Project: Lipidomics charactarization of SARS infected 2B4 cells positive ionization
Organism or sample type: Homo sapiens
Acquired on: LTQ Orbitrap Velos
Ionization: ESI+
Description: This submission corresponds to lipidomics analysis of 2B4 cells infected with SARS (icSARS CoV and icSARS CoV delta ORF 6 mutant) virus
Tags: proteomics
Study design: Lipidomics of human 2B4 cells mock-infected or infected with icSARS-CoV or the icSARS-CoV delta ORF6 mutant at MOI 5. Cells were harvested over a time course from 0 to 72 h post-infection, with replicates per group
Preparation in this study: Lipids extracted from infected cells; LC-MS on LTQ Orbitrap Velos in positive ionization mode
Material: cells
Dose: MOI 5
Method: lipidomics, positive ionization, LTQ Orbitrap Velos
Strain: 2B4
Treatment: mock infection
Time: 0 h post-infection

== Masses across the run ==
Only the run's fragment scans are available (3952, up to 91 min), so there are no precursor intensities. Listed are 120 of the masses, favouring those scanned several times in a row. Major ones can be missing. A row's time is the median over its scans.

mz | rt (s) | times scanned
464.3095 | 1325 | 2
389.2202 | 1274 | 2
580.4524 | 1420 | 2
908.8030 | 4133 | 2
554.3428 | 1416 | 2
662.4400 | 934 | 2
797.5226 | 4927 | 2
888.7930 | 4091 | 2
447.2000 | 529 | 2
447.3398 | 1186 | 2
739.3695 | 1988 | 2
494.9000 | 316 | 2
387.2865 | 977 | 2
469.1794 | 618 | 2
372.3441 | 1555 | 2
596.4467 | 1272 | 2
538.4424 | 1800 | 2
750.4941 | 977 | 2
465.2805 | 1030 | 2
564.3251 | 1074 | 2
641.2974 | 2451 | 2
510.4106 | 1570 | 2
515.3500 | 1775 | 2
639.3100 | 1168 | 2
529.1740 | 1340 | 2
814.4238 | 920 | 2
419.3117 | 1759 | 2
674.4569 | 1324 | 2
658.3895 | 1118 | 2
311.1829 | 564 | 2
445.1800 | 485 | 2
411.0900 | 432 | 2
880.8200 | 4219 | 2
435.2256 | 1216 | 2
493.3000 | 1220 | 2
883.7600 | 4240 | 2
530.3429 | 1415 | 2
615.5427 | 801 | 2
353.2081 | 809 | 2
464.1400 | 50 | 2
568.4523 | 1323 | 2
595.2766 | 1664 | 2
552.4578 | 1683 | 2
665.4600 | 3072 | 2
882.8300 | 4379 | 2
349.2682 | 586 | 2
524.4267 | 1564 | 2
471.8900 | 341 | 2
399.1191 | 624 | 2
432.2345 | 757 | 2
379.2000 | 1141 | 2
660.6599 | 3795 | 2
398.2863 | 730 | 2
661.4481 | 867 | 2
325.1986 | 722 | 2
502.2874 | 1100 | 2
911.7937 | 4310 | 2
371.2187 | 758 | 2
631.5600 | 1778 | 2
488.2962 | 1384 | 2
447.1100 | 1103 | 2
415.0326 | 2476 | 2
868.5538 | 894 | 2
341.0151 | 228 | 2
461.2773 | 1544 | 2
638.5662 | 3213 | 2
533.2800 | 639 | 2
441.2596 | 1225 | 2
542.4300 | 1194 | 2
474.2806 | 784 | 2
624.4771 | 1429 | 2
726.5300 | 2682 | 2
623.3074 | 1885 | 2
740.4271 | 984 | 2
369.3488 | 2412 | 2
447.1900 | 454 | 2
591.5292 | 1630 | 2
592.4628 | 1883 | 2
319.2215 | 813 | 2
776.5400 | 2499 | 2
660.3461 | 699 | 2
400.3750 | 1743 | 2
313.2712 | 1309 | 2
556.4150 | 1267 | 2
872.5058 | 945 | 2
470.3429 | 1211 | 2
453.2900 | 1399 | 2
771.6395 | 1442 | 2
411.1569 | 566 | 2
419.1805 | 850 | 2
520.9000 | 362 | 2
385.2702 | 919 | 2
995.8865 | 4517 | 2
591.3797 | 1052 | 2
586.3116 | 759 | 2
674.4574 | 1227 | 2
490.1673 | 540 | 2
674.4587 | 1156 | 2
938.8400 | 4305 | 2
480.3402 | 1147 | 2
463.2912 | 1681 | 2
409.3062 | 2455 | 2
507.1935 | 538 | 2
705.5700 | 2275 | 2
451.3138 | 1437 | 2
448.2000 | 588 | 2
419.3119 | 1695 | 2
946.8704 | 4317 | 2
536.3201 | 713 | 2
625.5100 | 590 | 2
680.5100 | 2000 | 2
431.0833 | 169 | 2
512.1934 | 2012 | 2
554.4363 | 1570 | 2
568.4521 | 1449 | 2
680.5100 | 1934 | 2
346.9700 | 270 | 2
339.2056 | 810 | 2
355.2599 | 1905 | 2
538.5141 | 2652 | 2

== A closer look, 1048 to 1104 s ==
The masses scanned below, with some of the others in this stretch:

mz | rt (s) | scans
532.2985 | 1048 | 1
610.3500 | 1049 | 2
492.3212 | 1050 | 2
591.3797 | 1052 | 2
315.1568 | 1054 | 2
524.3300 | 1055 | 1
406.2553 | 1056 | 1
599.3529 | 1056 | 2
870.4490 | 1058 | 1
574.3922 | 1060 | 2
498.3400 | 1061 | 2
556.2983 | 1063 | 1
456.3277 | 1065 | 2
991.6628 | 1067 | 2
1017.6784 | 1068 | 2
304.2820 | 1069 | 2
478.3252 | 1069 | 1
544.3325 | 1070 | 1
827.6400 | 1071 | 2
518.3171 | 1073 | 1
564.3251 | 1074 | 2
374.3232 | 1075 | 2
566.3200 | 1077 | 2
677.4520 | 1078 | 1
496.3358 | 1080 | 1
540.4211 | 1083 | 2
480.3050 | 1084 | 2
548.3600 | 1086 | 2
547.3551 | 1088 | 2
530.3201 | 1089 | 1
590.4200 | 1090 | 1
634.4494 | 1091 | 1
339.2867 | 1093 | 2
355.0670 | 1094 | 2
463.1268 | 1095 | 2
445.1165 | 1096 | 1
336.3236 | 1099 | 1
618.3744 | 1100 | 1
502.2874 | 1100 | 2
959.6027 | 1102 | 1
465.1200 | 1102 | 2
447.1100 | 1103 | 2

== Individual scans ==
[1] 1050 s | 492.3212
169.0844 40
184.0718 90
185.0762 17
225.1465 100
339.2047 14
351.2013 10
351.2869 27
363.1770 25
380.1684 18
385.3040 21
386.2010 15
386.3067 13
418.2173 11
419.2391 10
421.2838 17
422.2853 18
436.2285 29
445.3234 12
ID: Best ion formula, uncertain: C28H47NO4P+. A better scan would help confirm this.

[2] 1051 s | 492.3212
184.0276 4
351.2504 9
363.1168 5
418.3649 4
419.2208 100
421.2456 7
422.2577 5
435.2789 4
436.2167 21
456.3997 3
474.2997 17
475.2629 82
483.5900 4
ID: Best ion formula, uncertain: C28H47NO4P+. A better scan would help confirm this.

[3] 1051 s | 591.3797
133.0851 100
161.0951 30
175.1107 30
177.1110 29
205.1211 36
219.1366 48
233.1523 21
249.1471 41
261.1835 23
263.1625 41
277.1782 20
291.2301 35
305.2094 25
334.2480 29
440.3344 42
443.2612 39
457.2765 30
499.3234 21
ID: Formula candidates: C29H55N2O10+, score 0.28. Low-mass fragments fit 133.0851 C6H13O3+. Possible markers: 133.0851 (polyethylene glycol unit).

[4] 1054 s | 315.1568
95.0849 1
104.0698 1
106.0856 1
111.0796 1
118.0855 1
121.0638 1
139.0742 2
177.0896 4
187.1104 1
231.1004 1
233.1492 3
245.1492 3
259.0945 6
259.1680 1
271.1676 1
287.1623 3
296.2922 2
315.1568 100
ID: Best ion formula, uncertain: C19H23O4+. A better scan would help confirm this. Estimated probability 0.81.
Peak assignments:
  m/z 95.0849 C7H11+
  m/z 111.0796 C7H11O+
  m/z 121.0638 C8H9O+
  m/z 139.0742 C8H11O2+
  m/z 177.0896 C11H13O2+
  m/z 187.1104 C13H15O+
  m/z 231.1004 C14H15O3+ (loss of C5H8O)
  m/z 259.0945 C15H15O4+ (loss of C4H8)
  m/z 259.1680 C17H23O2+ (loss of C2O2)
  m/z 271.1676 C18H23O2+ (loss of CO2)
  m/z 287.1623 C18H23O3+ (loss of CO)
  m/z 315.1568 precursor

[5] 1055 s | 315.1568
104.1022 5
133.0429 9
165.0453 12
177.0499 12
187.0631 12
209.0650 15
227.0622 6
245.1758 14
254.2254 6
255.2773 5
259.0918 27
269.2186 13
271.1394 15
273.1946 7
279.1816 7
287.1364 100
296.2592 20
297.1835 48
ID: Best ion formula, uncertain: C19H23O4+. A better scan would help confirm this.

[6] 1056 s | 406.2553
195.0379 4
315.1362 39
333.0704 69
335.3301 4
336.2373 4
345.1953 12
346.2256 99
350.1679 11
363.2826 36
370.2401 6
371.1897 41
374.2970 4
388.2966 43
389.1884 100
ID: Best ion formula, uncertain: C23H36NO5+. A better scan would help confirm this. Much of the strong signal is not assigned to this ion.

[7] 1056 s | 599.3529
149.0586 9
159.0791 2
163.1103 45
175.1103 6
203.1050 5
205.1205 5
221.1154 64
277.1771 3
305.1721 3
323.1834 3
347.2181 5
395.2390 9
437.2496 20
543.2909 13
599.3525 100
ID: Formula candidates: C35H51O8+, score 0.76. Top candidate: [M+H]+ of C35H50O8. Assuming C35H51O8+: peaks explained: 543.2909 C31H43O8+, 437.2496 C24H37O7+, 395.2390 C22H35O6+, 347.2181 C21H31O4+, 323.1834 C18H27O5+, 305.1721 C18H25O4+, 277.1771 C17H25O3+, 221.1154 C13H17O3+, 205.1205 C13H17O2+, 203.1050 C13H15O2+, 175.1103 C12H15O+, 163.1103 C11H15O+, 149.0586 C9H9O2+. Losses from the precursor: C4H8 to 543.2909.

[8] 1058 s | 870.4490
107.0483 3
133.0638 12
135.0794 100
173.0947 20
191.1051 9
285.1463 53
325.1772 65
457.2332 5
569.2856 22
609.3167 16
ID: C54H64NO9+; most likely C54H60O9 as [M+NH4]+. No structure assigned. Estimated probability 0.82. Class: Benzene and substituted derivatives.
Chance of each structure for C54H60O9 [M+NH4]+:
  CC1(C)c2ccc(cc2)OCC(O)COc2ccc(cc2)C(C)(C)c2ccc(cc2)OCC(O)COc2ccc(cc2)C(C)(C)c2ccc(cc2)OCC(O)COc2ccc1cc2, p=16%
  CC(C)(c1ccc(O)cc1)c1ccc(OCC(O)COc2ccc(C(C)(C)c3ccc(OCC(O)COc4ccc(C(C)(C)c5ccc(OCC6CO6)cc5)cc4)cc3)cc2)cc1 (in silico), p=6%
  C=C(C)c1ccccc1OCC(O)COc1ccc(C(C)(C)c2ccc(OCC(O)COc3ccc(C(C)(C)c4ccc(OCC(O)COc5ccccc5)cc4)cc3)cc2)cc1 (in silico), p=3%
  none of these, p=75%
Peak assignments:
  m/z 133.0638 C9H9O+
  m/z 135.0794 C9H11O+
  m/z 173.0947 C12H13O+
  m/z 191.1051 C12H15O2+
  m/z 285.1463 C18H21O3+
  m/z 325.1772 C21H25O3+
  m/z 457.2332 C30H33O4+
  m/z 569.2856 C36H41O6+
  m/z 609.3167 C39H45O6+

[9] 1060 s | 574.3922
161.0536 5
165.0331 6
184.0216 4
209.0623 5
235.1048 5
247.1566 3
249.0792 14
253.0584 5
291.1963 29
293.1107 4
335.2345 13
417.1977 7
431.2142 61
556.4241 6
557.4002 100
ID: Composition C30H56NO9+; not identified further. A better scan would help confirm this. Much of the strong signal is not assigned to this ion.

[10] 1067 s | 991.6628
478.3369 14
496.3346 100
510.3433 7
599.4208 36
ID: Composition C48H101N2O14P2+; not identified further. A better scan would help confirm this. Estimated probability 0.97.
Peak assignments:
  m/z 496.3346 C24H51NO7P+
  m/z 599.4208 C30H64O9P+

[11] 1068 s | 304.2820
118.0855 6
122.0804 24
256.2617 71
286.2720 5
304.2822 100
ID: [M+H]+ of C17H37NO3; a weak lead is N,N-bis(2-hydroxyethyl)tridecan-1-amine oxide, CCCCCCCCCCCCC[N+]([O-])(CCO)CCO or something close to it. Estimated probability 0.52.
Chance of each structure for C17H37NO3 [M+H]+:
  N,N-bis(2-hydroxyethyl)tridecan-1-amine oxide, CCCCCCCCCCCCC[N+]([O-])(CCO)CCO, p=40%
  none of these, p=60%
Peak assignments:
  m/z 118.0855 C5H12NO2+
  m/z 122.0804 C4H12NO3+
  m/z 256.2617 C16H34NO+ (loss of CH4O2)
  m/z 286.2720 C17H36NO2+ (loss of H2O)
  m/z 304.2822 precursor

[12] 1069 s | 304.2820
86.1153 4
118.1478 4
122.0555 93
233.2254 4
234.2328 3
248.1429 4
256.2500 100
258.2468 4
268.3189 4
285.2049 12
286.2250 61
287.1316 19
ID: Composition C17H38NO3+; not identified further. A better scan would help confirm this.

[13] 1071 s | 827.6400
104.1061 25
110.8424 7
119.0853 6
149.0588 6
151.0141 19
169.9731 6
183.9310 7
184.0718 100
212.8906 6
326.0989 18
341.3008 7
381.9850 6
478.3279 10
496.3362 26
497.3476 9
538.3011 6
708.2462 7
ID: Low-mass fragments fit 119.0853 C9H11+, 104.1061 C5H14NO+. Possible markers: 104.1061 (choline).

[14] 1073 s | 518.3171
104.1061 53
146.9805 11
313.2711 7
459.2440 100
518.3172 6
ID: Probably LPC 16:0, C24H50NO7P, as [M+Na]+. Estimated probability 0.73.
Peak assignments:
  m/z 104.1061 C5H14NO+
  m/z 146.9805 C2H5NaO4P+
  m/z 313.2711 C19H37O3+
  m/z 459.2440 C21H41NaO7P+ (loss of C3H9N)
  m/z 518.3172 precursor

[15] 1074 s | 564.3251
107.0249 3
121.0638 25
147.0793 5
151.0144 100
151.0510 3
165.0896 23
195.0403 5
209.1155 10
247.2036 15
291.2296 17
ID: Formula candidates: C27H51NO9P+, score 0.80. Top candidate: [M+H]+ of C27H50NO9P. Assuming C27H51NO9P+: fragments: 291.2296 C19H31O2+, 247.2036 C17H27O+, 209.1155 C12H17O3+, 195.0403 C6H12O5P+, 165.0896 C10H13O2+, 151.0144 C4H8O4P+, 147.0793 C10H11O+, 121.0638 C8H9O+.

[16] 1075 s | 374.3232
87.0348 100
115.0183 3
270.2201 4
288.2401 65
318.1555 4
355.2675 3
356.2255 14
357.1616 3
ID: Best ion formula, uncertain: C21H44NO4+. A better scan would help confirm this. Much of the strong signal is not assigned to this ion.

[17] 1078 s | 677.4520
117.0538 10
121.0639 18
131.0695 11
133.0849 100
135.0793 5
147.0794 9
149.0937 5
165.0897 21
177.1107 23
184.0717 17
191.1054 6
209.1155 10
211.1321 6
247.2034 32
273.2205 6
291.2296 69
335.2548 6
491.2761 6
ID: Formula candidates: C46H61O4+, score 0.28; C34H65N2O11+, score 0.22. Low-mass fragments fit 131.0695 C6H11O3+, 117.0538 C5H9O3+.

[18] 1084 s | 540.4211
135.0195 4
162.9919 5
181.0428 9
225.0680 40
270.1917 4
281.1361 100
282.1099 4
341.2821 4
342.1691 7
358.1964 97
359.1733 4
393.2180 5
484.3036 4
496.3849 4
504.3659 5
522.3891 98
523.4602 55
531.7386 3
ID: Best ion formula, uncertain: C31H58NO6+. Estimated probability 0.80.
Peak assignments:
  m/z 281.1361 C15H21O5+
  m/z 522.3891 C31H54O6+•

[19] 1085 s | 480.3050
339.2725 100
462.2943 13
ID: Probably LPE 18:1, C23H46NO7P, as [M+H]+. A better scan would help confirm this. Estimated probability 0.75.
Peak assignments:
  m/z 462.2943 C23H45NO6P+ (loss of H2O)

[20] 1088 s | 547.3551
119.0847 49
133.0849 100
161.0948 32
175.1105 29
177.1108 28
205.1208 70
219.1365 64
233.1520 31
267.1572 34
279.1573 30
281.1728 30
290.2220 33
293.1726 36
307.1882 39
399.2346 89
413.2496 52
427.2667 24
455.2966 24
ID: Formula candidates: C27H51N2O9+, score 0.27. Low-mass fragments fit 119.0847 C9H11+.

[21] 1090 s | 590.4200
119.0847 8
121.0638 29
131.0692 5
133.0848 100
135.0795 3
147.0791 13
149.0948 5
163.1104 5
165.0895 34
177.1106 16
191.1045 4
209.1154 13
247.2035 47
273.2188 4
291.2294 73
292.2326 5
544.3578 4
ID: [M+NH4]+ of C31H56O9; a weak lead is CCCCCCCCCc1ccc(OCCOCCOCCOCCOCCOCCOCCOCCO)cc1 or something close to it. Estimated probability 0.52.
Chance of each structure for C31H56O9 [M+NH4]+:
  CCCCCCCCCc1ccc(OCCOCCOCCOCCOCCOCCOCCOCCO)cc1, p=17%
  CCCCCCC(C)(C)c1ccc(OCCOCCOCCOCCOCCOCCOCCOCCO)cc1, p=6%
  CCC(C)CCC(CC)c1ccc(OCCOCCOCCOCCOCCOCCOCCOCCO)cc1, p=4%
  CCCCC(CCCC)c1ccc(OCCOCCOCCOCCOCCOCCOCCOCCO)cc1, p=4%
  CCCCCC(C)(CC)c1ccc(OCCOCCOCCOCCOCCOCCOCCOCCO)cc1, p=3%
  none of these, p=66%
Peak assignments:
  m/z 119.0847 C9H11+
  m/z 121.0638 C8H9O+
  m/z 131.0692 C6H11O3+
  m/z 147.0791 C10H11O+
  m/z 149.0948 C10H13O+
  m/z 163.1104 C11H15O+
  m/z 165.0895 C10H13O2+
  m/z 209.1154 C12H17O3+
  m/z 247.2035 C17H27O+
  m/z 273.2188 C19H29O+
  m/z 291.2294 C19H31O2+

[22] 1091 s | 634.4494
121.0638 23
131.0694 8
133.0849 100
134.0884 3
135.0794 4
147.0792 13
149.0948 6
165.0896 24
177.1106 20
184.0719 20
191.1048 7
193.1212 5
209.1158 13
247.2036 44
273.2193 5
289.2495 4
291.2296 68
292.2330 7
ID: Tentatively Nonoxynol-9, CCCCCCCCCc1ccc(OCCOCCOCCOCCOCCOCCOCCOCCOCCO)cc1 (C33H60O10, [M+NH4]+). Estimated probability 0.65.
Chance of each structure for C33H60O10 [M+NH4]+:
  Nonoxynol-9, CCCCCCCCCc1ccc(OCCOCCOCCOCCOCCOCCOCCOCCOCCO)cc1, p=65%
  CCC(C)CC(C)(CC)c1ccc(OCCOCCOCCOCCOCCOCCOCCOCCOCCO)cc1, p=6%
  CCC(C)CCC(CC)c1ccc(OCCOCCOCCOCCOCCOCCOCCOCCOCCO)cc1, p=5%
  CCCCCCC(C)(C)c1ccc(OCCOCCOCCOCCOCCOCCOCCOCCOCCO)cc1, p=4%
  none of these, p=20%
Peak assignments:
  m/z 121.0638 C8H9O+
  m/z 131.0694 C6H11O3+
  m/z 133.0849 C6H13O3+
  m/z 147.0792 C10H11O+
  m/z 149.0948 C10H13O+
  m/z 165.0896 C10H13O2+
  m/z 177.1106 C8H17O4+
  m/z 191.1048 C12H15O2+
  m/z 193.1212 C12H17O2+
  m/z 209.1158 C12H17O3+
  m/z 247.2036 C17H27O+
  m/z 273.2193 C19H29O+
  m/z 291.2296 C19H31O2+

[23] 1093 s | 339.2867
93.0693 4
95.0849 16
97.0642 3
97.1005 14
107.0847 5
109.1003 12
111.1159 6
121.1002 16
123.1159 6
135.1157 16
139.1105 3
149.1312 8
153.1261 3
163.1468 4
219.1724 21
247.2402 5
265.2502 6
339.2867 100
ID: Composition C21H39O3+; not identified further. Estimated probability 1.00.
Peak assignments:
  m/z 93.0693 C7H9+
  m/z 95.0849 C7H11+
  m/z 97.0642 C6H9O+
  m/z 97.1005 C7H13+
  m/z 107.0847 C8H11+
  m/z 109.1003 C8H13+
  m/z 111.1159 C8H15+
  m/z 121.1002 C9H13+
  m/z 123.1159 C9H15+
  m/z 135.1157 C10H15+
  m/z 139.1105 C9H15O+
  m/z 149.1312 C11H17+
  m/z 153.1261 C10H17O+
  m/z 163.1468 C12H19+
  m/z 247.2402 C18H31+ (loss of C3H8O3)
  m/z 265.2502 C18H33O+ (loss of C3H6O2)
  m/z 339.2867 precursor

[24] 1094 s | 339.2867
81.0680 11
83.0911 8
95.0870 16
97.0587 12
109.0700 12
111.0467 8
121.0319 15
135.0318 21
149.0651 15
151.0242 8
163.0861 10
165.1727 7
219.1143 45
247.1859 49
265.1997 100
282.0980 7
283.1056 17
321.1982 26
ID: Best ion formula, uncertain: C21H39O3+. A better scan would help confirm this. Much of the strong signal is not assigned to this ion.

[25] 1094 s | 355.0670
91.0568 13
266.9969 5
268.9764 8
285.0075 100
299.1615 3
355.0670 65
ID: Likely siloxane background ion. Estimated probability 0.95.

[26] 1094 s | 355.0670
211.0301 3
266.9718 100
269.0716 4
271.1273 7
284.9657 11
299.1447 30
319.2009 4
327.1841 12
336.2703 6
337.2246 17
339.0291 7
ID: Likely siloxane background ion. A better scan would help confirm this. Estimated probability 0.93.

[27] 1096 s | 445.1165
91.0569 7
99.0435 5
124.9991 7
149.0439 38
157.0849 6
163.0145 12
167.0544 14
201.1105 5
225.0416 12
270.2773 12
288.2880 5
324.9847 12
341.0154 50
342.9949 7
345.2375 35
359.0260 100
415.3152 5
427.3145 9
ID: Likely siloxane background ion. Estimated probability 0.95.

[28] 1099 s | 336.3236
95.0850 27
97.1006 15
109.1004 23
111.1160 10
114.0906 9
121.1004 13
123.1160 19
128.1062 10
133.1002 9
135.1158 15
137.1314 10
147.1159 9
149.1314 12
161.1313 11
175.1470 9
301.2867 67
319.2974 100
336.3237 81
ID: Tentatively the lipid FA 22:2 amide (C22H41NO, [M+H]+). Estimated probability 0.81.
Peak assignments:
  m/z 95.0850 C7H11+
  m/z 97.1006 C7H13+
  m/z 109.1004 C8H13+
  m/z 111.1160 C8H15+
  m/z 114.0906 C6H12NO+
  m/z 121.1004 C9H13+
  m/z 123.1160 C9H15+
  m/z 128.1062 C7H14NO+
  m/z 133.1002 C10H13+
  m/z 135.1158 C10H15+
  m/z 137.1314 C10H17+
  m/z 147.1159 C11H15+
  m/z 149.1314 C11H17+
  m/z 161.1313 C12H17+
  m/z 175.1470 C13H19+
  m/z 301.2867 C22H37+ (loss of H2O + NH3)
  m/z 319.2974 C22H39O+ (loss of NH3)
  m/z 336.3237 precursor

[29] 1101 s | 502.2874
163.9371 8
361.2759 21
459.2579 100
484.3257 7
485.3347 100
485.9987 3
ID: Composition C23H46NNaO7P+; not identified further. A better scan would help confirm this. Much of the strong signal is not assigned to this ion.

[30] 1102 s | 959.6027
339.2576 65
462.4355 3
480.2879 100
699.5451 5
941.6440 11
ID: Probably LPE 18:1, C23H46NO7P, as [2M+H]+. Another ion of the same compound would help confirm this. Estimated probability 0.85.

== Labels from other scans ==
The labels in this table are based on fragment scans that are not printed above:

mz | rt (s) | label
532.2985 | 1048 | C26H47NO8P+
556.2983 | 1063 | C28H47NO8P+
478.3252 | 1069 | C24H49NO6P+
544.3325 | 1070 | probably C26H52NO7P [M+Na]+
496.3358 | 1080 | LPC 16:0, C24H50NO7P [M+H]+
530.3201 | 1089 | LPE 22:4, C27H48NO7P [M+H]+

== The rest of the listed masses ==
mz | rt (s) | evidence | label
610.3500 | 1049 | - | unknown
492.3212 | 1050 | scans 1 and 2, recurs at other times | tentatively C28H47NO4P+ (perhaps background, or a peak's tail)
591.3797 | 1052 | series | likely an ethoxylated polymer, one of a series 44.026 Da apart in neutral mass
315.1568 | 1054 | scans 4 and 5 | tentatively C19H23O4+
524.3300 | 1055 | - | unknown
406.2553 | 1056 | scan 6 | tentatively C23H36NO5+ (the spectrum may be mixed)
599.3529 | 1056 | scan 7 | unknown
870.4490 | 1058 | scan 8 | probably C54H60O9 [M+NH4]+
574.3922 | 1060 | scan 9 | probably C30H56NO9+ (the spectrum may be mixed)
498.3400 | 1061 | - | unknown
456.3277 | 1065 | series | likely an ethoxylated polymer, one of a series 44.026 Da apart in neutral mass
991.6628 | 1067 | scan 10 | probably C48H101N2O14P2+
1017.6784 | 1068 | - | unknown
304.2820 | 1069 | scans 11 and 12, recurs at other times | tentatively N,N-bis(2-hydroxyethyl)tridecan-1-amine oxide or an isomer, C17H37NO3 [M+H]+, usually a lab contaminant (perhaps background, or a peak's tail)
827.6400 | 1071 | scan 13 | unknown
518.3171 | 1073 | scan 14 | likely LPC 16:0, C24H50NO7P [M+Na]+
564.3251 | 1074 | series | likely an ethoxylated polymer, one of a series 44.026 Da apart in neutral mass
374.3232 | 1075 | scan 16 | tentatively C21H44NO4+ (the spectrum may be mixed)
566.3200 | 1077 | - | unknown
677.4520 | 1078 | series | likely an ethoxylated polymer, one of a series 44.026 Da apart in neutral mass
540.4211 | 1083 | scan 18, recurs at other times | tentatively C31H58NO6+ (perhaps background, or a peak's tail)
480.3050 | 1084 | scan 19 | likely LPE 18:1, C23H46NO7P [M+H]+
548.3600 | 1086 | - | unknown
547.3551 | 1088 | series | likely an ethoxylated polymer, one of a series 44.026 Da apart in neutral mass
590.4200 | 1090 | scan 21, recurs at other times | tentatively CCCCCCCCCc1ccc(OCCOCCOCCOCCOCCOCCOCCOCCO)cc1 or an isomer, C31H56O9 [M+NH4]+, usually a lab contaminant (perhaps background, or a peak's tail)
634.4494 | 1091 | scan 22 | tentatively Nonoxynol-9, C33H60O10 [M+NH4]+, usually a lab contaminant
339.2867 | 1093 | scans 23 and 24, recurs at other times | C21H39O3+ (perhaps background, or a peak's tail)
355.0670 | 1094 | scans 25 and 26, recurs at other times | probably a siloxane background ion (perhaps background, or a peak's tail)
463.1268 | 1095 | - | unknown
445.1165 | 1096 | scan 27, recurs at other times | probably a siloxane background ion (perhaps background, or a peak's tail)
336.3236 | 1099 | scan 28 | tentatively FA 22:2 amide, C22H41NO [M+H]+, usually a lab contaminant
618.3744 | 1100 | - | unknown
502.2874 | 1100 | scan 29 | probably C23H46NNaO7P+ (the spectrum may be mixed)
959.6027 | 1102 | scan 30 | likely LPE 18:1, C23H46NO7P [2M+H]+
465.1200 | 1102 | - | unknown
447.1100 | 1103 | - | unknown